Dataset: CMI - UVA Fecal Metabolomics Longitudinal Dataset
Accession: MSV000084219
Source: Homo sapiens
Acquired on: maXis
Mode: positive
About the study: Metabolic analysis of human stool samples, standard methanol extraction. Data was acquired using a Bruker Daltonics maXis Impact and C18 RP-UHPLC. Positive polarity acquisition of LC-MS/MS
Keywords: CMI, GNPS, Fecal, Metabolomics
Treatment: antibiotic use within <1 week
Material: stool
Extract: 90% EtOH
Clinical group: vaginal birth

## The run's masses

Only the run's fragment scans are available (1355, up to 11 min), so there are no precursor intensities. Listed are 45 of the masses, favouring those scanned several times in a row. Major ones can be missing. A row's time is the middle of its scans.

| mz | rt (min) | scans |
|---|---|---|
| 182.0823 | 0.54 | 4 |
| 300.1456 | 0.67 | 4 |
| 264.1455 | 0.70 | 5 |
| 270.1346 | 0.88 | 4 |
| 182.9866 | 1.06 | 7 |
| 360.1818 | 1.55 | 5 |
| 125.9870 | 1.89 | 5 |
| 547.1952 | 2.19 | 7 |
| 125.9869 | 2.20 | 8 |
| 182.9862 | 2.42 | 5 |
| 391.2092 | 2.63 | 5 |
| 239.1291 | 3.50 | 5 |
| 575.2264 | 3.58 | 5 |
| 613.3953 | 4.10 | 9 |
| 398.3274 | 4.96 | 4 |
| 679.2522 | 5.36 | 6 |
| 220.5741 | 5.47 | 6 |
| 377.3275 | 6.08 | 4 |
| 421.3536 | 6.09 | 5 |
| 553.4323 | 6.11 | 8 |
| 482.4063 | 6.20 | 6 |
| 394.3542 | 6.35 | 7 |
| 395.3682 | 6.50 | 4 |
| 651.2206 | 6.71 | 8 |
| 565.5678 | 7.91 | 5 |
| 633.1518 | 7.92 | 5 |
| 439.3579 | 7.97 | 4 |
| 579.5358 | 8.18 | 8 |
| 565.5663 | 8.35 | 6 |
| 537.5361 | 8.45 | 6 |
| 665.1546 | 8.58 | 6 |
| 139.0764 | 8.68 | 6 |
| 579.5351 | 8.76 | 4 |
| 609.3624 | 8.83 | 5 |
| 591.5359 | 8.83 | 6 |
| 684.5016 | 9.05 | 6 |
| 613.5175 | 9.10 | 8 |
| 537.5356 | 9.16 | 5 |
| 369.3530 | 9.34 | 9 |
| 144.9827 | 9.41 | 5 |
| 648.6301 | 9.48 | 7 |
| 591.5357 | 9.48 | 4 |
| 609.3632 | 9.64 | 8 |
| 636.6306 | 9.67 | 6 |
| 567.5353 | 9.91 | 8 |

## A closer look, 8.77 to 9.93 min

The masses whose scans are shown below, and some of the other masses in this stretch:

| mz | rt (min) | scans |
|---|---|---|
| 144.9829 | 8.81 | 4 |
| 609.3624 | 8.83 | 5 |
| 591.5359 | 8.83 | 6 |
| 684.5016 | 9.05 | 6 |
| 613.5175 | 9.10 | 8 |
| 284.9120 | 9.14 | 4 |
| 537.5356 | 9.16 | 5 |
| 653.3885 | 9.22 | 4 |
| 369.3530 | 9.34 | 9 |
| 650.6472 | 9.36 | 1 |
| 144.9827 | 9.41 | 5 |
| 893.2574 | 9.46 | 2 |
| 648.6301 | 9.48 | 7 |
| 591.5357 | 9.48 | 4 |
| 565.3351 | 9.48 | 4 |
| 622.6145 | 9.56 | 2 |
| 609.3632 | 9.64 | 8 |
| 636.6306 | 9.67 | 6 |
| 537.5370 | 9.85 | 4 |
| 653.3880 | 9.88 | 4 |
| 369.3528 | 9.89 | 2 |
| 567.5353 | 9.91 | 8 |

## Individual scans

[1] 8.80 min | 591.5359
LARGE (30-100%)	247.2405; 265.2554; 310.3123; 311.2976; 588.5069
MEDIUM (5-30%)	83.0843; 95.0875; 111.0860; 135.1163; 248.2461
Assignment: Tentative composition C38H71O4+. Some main peaks are unassigned, so the spectrum may be mixed.

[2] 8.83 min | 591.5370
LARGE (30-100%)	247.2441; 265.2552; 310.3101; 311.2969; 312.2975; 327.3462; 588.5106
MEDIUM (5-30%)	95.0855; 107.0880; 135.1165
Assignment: Composition C38H71O4+; not identified further.

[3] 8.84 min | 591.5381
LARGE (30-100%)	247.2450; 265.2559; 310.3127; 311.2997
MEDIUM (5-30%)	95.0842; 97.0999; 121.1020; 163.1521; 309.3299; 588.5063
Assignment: Tentative composition C38H71O4+. Some main peaks are unassigned, so the spectrum may be mixed.

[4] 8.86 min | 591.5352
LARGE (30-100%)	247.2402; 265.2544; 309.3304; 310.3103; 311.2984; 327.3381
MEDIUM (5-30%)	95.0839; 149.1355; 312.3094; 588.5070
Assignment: Tentative composition C38H71O4+. A better scan would help confirm this. Some main peaks are unassigned, so the spectrum may be mixed.

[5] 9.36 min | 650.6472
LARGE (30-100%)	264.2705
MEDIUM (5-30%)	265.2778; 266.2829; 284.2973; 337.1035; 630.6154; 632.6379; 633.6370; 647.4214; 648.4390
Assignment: Level 3: Cer 18:1;O2/24:0 | C42H83NO3 | [M+H]+. Double-bond positions are not determined.
Peak formulas, by exact mass: 632.6379 C42H82NO2+ loss of H2O; 284.2973 C18H38NO+; 264.2705 C18H34N+

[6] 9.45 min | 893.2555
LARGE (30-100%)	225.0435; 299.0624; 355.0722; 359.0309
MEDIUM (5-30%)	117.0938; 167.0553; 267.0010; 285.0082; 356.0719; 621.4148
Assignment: Reads as siloxane background ion.

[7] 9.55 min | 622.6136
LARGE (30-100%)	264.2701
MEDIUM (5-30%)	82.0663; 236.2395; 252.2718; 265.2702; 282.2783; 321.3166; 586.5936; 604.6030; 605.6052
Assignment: Lipid: Cer 18:1;O2/22:0 (C40H79NO3, [M+H]+). Double-bond positions are not determined.
Peak formulas, by exact mass: 604.6030 C40H78NO2+ loss of H2O; 586.5936 C40H76NO+ loss of 2 H2O; 321.3166 C22H41O+; 264.2701 C18H34N+; 236.2395 C16H30N+; 82.0663 C5H8N+

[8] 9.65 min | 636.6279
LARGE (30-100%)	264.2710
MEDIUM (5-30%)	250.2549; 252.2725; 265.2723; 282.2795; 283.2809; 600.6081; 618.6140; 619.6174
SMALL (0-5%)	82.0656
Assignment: Lipid: Cer 18:1;O2/23:0 (C41H81NO3, [M+H]+). Double-bond positions are not determined.
Peak formulas, by exact mass: 600.6081 C41H78NO+ loss of 2 H2O; 282.2795 C18H36NO+; 264.2710 C18H34N+; 250.2549 C17H32N+; 82.0656 C5H8N+

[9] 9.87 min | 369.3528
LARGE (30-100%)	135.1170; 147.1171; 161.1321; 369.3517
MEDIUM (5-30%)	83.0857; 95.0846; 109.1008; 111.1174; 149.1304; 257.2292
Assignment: Composition C27H45+; not identified further.

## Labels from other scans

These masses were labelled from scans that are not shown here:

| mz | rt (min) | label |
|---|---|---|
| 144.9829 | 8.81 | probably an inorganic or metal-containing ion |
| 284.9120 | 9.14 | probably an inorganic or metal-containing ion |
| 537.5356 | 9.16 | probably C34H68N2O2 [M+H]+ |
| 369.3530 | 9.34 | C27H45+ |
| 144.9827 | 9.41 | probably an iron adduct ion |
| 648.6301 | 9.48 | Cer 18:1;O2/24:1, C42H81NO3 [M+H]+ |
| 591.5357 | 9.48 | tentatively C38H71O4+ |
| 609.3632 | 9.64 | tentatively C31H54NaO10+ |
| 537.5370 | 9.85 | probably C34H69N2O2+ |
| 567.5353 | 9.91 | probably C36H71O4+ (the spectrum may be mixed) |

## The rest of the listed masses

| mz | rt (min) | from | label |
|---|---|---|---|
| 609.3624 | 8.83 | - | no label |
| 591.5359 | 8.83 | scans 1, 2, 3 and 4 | tentatively C38H71O4+ (the spectrum may be mixed) |
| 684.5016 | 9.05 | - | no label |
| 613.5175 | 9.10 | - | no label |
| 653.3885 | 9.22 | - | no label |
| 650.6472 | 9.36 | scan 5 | Cer 18:1;O2/24:0, C42H83NO3 [M+H]+ |
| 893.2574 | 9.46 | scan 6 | probably a siloxane background ion |
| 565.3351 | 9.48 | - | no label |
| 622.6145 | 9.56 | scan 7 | Cer 18:1;O2/22:0, C40H79NO3 [M+H]+ |
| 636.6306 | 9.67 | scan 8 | Cer 18:1;O2/23:0, C41H81NO3 [M+H]+ |
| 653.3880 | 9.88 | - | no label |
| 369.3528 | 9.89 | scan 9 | probably C27H45+ |